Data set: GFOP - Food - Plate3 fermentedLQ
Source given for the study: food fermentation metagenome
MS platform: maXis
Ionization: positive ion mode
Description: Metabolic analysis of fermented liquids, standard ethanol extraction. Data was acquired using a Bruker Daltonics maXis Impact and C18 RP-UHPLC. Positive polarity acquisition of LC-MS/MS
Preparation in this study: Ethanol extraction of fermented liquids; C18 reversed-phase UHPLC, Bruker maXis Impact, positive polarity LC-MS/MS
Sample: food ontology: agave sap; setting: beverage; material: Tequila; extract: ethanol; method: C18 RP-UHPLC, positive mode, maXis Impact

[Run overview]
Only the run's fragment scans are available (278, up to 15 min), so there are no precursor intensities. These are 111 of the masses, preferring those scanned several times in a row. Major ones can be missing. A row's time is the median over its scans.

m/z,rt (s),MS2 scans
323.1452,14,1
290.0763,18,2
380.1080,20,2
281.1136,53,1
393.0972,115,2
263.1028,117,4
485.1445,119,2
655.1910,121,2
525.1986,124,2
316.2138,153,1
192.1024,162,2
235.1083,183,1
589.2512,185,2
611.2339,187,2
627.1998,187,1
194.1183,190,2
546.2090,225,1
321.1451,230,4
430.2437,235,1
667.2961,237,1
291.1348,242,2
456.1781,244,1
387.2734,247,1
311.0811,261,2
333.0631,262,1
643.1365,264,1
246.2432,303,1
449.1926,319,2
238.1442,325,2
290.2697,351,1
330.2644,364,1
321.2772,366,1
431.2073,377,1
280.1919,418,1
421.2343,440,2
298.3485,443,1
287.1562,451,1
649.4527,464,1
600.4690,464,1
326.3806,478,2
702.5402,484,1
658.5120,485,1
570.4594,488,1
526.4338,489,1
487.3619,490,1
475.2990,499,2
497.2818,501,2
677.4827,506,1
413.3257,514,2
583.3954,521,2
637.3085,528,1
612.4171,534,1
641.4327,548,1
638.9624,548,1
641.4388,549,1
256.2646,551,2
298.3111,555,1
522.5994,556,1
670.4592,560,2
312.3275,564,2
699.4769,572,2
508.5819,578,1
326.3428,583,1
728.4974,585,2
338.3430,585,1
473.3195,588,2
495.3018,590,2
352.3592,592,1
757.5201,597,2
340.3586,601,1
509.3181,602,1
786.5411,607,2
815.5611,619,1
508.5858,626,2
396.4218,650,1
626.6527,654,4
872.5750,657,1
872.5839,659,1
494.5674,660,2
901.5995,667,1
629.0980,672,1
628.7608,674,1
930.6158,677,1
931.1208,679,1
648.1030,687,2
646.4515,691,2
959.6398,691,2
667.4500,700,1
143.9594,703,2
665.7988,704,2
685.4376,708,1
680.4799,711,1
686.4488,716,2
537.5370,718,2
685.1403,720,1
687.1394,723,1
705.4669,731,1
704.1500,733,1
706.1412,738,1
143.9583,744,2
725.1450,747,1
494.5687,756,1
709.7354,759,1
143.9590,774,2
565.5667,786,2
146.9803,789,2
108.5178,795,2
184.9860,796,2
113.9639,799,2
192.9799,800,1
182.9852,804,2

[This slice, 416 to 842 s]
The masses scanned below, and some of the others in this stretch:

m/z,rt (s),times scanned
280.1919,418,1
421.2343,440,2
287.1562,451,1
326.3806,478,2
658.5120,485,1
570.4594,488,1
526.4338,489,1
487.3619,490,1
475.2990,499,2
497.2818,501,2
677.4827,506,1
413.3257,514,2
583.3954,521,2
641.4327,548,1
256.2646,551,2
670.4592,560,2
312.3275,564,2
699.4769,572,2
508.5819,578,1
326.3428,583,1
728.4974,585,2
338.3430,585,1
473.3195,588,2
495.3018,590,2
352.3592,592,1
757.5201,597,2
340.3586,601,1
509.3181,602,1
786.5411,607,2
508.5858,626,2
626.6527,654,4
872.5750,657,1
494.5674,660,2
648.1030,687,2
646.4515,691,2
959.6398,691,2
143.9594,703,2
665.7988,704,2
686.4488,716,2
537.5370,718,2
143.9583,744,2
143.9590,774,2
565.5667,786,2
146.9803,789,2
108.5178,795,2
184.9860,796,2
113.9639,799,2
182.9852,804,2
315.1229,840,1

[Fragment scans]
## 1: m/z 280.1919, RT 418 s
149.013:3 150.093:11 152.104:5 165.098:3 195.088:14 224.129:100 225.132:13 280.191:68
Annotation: Likely formula C16H25NO3 ([M+H]+, ion C16H26NO3+).
Annotated peaks: 150.093 C9H12NO+; 224.129 C12H18NO3+ (loss of C4H8); 280.191 C16H26NO3+ (precursor)

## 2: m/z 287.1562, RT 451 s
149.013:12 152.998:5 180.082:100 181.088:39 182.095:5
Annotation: Likely formula C20H18N2 ([M+H]+, ion C20H19N2+).
Annotated peaks: 180.082 C13H10N+; 182.095 C13H12N+

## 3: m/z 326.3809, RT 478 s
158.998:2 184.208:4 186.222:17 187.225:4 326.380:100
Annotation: Ion formula probably C22H48N+.
Annotated peaks: 186.222 C12H28N+; 326.380 C22H48N+ (precursor)

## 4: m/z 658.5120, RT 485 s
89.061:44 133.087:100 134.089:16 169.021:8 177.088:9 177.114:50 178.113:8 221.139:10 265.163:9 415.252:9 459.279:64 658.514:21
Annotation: Likely formula C33H68O11 ([M+NH4]+, ion C33H72NO11+).
Annotated peaks: 89.061 C4H9O2+; 133.087 C6H13O3+; 177.114 C8H17O4+; 221.139 C10H21O5+; 265.163 C12H25O6+; 415.252 C18H39O10+; 459.279 C20H43O11+; 658.514 C33H72NO11+ (precursor)
Structure candidates for C33H68O11 [M+NH4]+, most likely first: CCCCCCCCCCCC(C)OCCOCCOCCOCCOCCOCCOCCOCCOCCOCCO (0.13); C13-Alcohol-10-ethoxylate, CCCCCCCCCCCCCOCCOCCOCCOCCOCCOCCOCCOCCOCCOCCO (0.11); something else (0.76)

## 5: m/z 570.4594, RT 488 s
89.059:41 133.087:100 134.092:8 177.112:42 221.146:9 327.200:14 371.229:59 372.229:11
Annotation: Likely formula C29H60O9 ([M+NH4]+, ion C29H64NO9+).
Annotated peaks: 89.059 C4H9O2+; 133.087 C6H13O3+; 177.112 C8H17O4+; 327.200 C14H31O8+; 371.229 C16H35O9+
Structure candidates for C29H60O9 [M+NH4]+, most likely first: CCCCCCCCCCCC(C)OCCOCCOCCOCCOCCOCCOCCOCCO (0.26); CCCCCCCCCCCCCOCCOCCOCCOCCOCCOCCOCCOCCO (0.14); CCCCCCCCCCC(CC)OCCOCCOCCOCCOCCOCCOCCOCCO (in silico) (0.04); CCCCCCC(CCCCCC)OCCOCCOCCOCCOCCOCCOCCOCCO (in silico) (0.03); something else (0.53)

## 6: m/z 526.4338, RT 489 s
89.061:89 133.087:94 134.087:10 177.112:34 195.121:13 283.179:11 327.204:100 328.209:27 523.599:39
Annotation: Likely formula C27H56O8 ([M+NH4]+, ion C27H60NO8+).
Annotated peaks: 327.204 C14H31O8+
Structure candidates for C27H56O8 [M+NH4]+, most likely first: CCCCCCCCCCCCCOCCOCCOCCOCCOCCOCCOCCO (0.19); CCCCCCCCCCCC(C)OCCOCCOCCOCCOCCOCCOCCO (in silico) (0.10); something else (0.71)

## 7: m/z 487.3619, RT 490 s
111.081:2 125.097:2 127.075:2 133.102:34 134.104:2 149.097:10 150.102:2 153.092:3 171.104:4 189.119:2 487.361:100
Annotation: Likely formula C25H52O7 ([M+Na]+, ion C25H52NaO7+). This ion alone may not settle the call.
Annotated peaks: 111.081 C7H11O+; 125.097 C8H13O+; 127.075 C7H11O2+; 133.102 C10H13+; 149.097 C10H13O+; 153.092 C9H13O2+; 487.361 C25H52NaO7+ (precursor)

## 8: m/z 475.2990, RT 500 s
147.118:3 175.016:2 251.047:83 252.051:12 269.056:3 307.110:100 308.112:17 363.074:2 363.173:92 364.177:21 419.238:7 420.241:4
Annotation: Likely formula C28H43O4P ([M+H]+, ion C28H44O4P+).
Annotated peaks: 251.047 C12H12O4P+; 307.110 C16H20O4P+; 363.173 C20H28O4P+; 419.238 C24H36O4P+ (loss of C4H8)

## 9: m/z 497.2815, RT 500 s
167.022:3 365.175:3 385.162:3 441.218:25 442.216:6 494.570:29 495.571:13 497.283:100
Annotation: Elutes with scan 8, and the two masses fit one molecule, C28H43O4P, as [M+H]+ there and [M+Na]+ here. So this ion is probably C28H43NaO4P+.

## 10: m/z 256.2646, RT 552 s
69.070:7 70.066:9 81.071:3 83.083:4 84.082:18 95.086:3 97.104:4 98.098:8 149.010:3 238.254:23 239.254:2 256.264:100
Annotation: Composition C16H34NO+; not identified further.
Annotated peaks: 69.070 C5H9+; 70.066 C4H8N+; 81.071 C6H9+; 84.082 C5H10N+; 95.086 C7H11+; 98.098 C6H12N+; 238.254 C16H32N+ (loss of H2O); 256.264 C16H34NO+ (precursor)

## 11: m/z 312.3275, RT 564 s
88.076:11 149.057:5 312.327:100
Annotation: Likely formula C20H41NO ([M+H]+, ion C20H42NO+). This scan alone may not settle the call.
Annotated peaks: 88.076 C4H10NO+; 312.327 C20H42NO+ (precursor)
Structure candidates for C20H41NO [M+H]+, most likely first: N-hexadecylbutanamide, CCCCCCCCCCCCCCCCNC(=O)CCC (0.14); N-hexadecyl-2-methylpropanamide, CCCCCCCCCCCCCCCCNC(=O)C(C)C (0.05); 4-hexadecylmorpholine, CCCCCCCCCCCCCCCCN1CCOCC1 (0.04); something else (0.77)

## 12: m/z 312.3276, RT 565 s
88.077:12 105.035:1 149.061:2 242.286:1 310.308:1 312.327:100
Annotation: Likely formula C20H41NO ([M+H]+, ion C20H42NO+).
Annotated peaks: 88.077 C4H10NO+; 242.286 C16H36N+ (loss of C4H6O); 312.327 C20H42NO+ (precursor)
Structure candidates for C20H41NO [M+H]+, most likely first: N-hexadecylbutanamide, CCCCCCCCCCCCCCCCNC(=O)CCC (0.06); 4-hexadecylmorpholine, CCCCCCCCCCCCCCCCN1CCOCC1 (0.04); N-hexadecyl-2-methylpropanamide, CCCCCCCCCCCCCCCCNC(=O)C(C)C (0.04); something else (0.86)

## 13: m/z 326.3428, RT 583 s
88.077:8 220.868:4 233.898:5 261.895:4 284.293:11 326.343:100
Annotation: Ion formula probably C21H44NO+.
Annotated peaks: 88.077 C4H10NO+; 284.293 C18H38NO+ (loss of C3H6); 326.343 C21H44NO+ (precursor)
Structure candidates for C21H43NO [M+H]+, most likely first: N-propan-2-yloctadecanamide, CCCCCCCCCCCCCCCCCC(=O)NC(C)C (0.24); 16-methyl-N-propan-2-ylheptadecanamide, CC(C)CCCCCCCCCCCCCCC(=O)NC(C)C (0.10); N-propyloctadecanamide, CCCCCCCCCCCCCCCCCC(=O)NCCC (0.04); 16-methyl-N-propylheptadecanamide, CCCNC(=O)CCCCCCCCCCCCCCC(C)C (0.03); something else (0.59)

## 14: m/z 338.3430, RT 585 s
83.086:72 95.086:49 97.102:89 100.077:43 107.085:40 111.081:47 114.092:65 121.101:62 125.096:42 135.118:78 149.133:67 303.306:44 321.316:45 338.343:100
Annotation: Tentatively the lipid FA 22:1 amide (C22H43NO, [M+H]+).
Annotated peaks: 83.086 C6H11+; 95.086 C7H11+; 97.102 C7H13+; 100.077 C5H10NO+; 107.085 C8H11+; 111.081 C7H11O+; 114.092 C6H12NO+; 121.101 C9H13+; 125.096 C8H13O+; 135.118 C10H15+; 149.133 C11H17+; 303.306 C22H39+ (loss of H2O + NH3); 321.316 C22H41O+ (loss of NH3); 338.343 C22H44NO+ (precursor)

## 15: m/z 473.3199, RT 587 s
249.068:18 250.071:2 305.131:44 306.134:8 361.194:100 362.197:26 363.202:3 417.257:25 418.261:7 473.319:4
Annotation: Likely formula C29H45O3P ([M+H]+, ion C29H46O3P+).
Annotated peaks: 305.131 C17H22O3P+; 361.194 C21H30O3P+; 417.257 C25H38O3P+ (loss of C4H8); 473.319 C29H46O3P+ (precursor)
Structure candidates for C29H45O3P [M+H]+, most likely first: CC(C)(C)c1ccc(OP(C)(=O)Oc2ccc(C(C)(C)C)cc2C(C)(C)C)c(C(C)(C)C)c1 (0.25); bis(2,4-ditert-butylphenyl) methyl phosphite, COP(Oc1ccc(C(C)(C)C)cc1C(C)(C)C)Oc1ccc(C(C)(C)C)cc1C(C)(C)C (0.14); Cc1cc(C(C)(C)C)c(OP(O)Oc2ccc(C(C)(C)C)cc2C(C)(C)C)c(C(C)(C)C)c1 (0.11); something else (0.50)

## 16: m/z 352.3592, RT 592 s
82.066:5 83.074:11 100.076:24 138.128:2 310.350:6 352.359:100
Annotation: Ion formula probably C23H46NO+.
Annotated peaks: 82.066 C5H8N+; 100.076 C5H10NO+; 138.128 C9H16N+; 352.359 C23H46NO+ (precursor)

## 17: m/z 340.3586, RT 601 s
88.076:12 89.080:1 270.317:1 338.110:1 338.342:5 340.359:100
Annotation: Likely formula C22H45NO ([M+H]+, ion C22H46NO+).
Annotated peaks: 88.076 C4H10NO+; 270.317 C18H40N+ (loss of C4H6O); 340.359 C22H46NO+ (precursor)
Structure candidates for C22H45NO [M+H]+, most likely first: N-octadecylbutanamide, CCCCCCCCCCCCCCCCCCNC(=O)CCC (0.11); 4-octadecylmorpholine, CCCCCCCCCCCCCCCCCCN1CCOCC1 (0.06); 2-methyl-N-octadecylpropanamide, CCCCCCCCCCCCCCCCCCNC(=O)C(C)C (0.03); something else (0.80)

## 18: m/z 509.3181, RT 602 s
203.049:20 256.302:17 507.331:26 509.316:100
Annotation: Ion formula probably C30H47NaO3P+. This ion alone may not settle the call.

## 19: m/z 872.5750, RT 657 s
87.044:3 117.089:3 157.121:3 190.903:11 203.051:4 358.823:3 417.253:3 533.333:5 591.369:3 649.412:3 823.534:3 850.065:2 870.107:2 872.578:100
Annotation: By mass alone: 87.044 C4H7O2+.

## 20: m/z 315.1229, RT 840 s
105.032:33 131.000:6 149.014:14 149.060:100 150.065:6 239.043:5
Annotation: [M+H]+ of C18H18O5: Diethylene glycol dibenzoate, O=C(OCCOCCOC(=O)c1ccccc1)c1ccccc1, or an isomer much like it.
Annotated peaks: 149.060 C9H9O2+
Structure candidates for C18H18O5 [M+H]+, most likely first: Diethylene glycol dibenzoate, O=C(OCCOCCOC(=O)c1ccccc1)c1ccccc1 (0.41); something else (0.59)

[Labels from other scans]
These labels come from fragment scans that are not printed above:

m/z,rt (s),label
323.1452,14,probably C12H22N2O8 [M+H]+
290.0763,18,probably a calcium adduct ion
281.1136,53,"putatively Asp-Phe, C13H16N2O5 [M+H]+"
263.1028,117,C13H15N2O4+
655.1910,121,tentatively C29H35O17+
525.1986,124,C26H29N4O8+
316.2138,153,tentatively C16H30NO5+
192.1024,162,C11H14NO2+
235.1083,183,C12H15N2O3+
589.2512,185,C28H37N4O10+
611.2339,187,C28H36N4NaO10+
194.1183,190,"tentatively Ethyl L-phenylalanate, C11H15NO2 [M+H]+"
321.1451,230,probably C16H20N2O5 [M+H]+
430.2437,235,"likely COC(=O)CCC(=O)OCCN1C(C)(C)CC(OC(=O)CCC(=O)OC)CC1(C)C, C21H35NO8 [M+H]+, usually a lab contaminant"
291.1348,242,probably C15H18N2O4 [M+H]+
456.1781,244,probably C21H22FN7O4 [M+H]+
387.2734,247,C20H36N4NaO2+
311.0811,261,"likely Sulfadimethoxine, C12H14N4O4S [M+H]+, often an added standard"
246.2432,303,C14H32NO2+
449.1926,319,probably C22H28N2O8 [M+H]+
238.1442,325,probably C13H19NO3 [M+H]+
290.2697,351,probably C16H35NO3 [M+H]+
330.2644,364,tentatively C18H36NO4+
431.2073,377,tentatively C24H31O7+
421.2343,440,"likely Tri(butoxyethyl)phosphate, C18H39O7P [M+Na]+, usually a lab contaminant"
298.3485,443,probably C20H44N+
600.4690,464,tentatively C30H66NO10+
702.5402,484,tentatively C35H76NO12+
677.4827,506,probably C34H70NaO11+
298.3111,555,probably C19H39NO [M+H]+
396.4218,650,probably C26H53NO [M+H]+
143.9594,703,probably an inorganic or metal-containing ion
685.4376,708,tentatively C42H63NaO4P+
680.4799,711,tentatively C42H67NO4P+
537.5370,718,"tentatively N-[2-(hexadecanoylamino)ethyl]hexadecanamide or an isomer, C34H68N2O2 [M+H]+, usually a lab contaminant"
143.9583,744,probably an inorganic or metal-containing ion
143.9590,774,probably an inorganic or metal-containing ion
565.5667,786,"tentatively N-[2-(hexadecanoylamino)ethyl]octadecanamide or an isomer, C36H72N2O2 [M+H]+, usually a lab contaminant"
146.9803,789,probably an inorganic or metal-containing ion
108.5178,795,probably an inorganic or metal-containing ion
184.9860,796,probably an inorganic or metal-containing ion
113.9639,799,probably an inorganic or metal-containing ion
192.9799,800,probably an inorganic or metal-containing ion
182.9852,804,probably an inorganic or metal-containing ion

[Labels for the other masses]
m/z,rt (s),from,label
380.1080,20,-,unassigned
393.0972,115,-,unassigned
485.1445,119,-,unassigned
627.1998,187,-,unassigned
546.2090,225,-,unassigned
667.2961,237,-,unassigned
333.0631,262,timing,"probably [M+Na]+ of the molecule that gives 311.0811 (likely Sulfadimethoxine), often an added standard"
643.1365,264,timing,"probably [2M+Na]+ of the molecule that gives 311.0811 (likely Sulfadimethoxine), often an added standard"
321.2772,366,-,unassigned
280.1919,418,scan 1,probably C16H25NO3 [M+H]+
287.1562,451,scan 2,probably C20H18N2 [M+H]+
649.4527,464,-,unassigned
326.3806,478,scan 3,tentatively C22H48N+
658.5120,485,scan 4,probably C33H68O11 [M+NH4]+
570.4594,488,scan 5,probably C29H60O9 [M+NH4]+
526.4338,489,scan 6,probably C27H56O8 [M+NH4]+
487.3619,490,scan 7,probably C25H52O7 [M+Na]+
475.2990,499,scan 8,probably C28H43O4P [M+H]+
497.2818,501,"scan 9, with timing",probably [M+Na]+ of the molecule that gives 475.2990 (C28H43O4P)
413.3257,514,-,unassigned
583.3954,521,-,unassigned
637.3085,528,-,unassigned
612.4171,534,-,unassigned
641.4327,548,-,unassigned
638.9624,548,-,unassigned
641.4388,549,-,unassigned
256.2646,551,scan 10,C16H34NO+
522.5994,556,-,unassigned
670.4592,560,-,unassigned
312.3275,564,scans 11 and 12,probably C20H41NO [M+H]+
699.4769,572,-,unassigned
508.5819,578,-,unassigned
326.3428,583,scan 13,tentatively C21H44NO+
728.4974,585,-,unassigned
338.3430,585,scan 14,"tentatively FA 22:1 amide, C22H43NO [M+H]+, usually a lab contaminant"
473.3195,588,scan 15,probably C29H45O3P [M+H]+
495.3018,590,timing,probably [M+Na]+ of the molecule that gives 473.3195 (C29H45O3P)
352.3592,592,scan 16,tentatively C23H46NO+
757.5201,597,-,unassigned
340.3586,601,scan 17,probably C22H45NO [M+H]+
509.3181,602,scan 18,tentatively C30H47NaO3P+
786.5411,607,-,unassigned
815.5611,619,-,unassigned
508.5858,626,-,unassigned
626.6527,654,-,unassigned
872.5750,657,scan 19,unassigned
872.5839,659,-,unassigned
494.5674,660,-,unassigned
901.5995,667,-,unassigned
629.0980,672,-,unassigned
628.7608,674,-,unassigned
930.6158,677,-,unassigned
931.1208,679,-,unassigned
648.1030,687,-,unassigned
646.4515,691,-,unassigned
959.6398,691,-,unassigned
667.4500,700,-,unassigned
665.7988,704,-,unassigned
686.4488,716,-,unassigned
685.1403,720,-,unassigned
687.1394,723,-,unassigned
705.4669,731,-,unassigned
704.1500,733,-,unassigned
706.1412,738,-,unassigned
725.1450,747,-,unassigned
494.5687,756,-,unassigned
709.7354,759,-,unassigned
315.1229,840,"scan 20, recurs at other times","Diethylene glycol dibenzoate or an isomer, C18H18O5 [M+H]+, usually a lab contaminant (perhaps background, or a peak's tail)"

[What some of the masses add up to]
- At 261 s, 3 masses probably come from one molecule, likely Sulfadimethoxine (C12H14N4O4S), often an added standard: 311.0811 [M+H]+, 333.0631 [M+Na]+ and 643.1365 [2M+Na]+.
- At 499 s, 2 masses probably come from one molecule, C28H43O4P: 475.2990 [M+H]+ and 497.2818 [M+Na]+.
- At 588 s, 2 masses probably come from one molecule, C29H45O3P: 473.3195 [M+H]+ and 495.3018 [M+Na]+.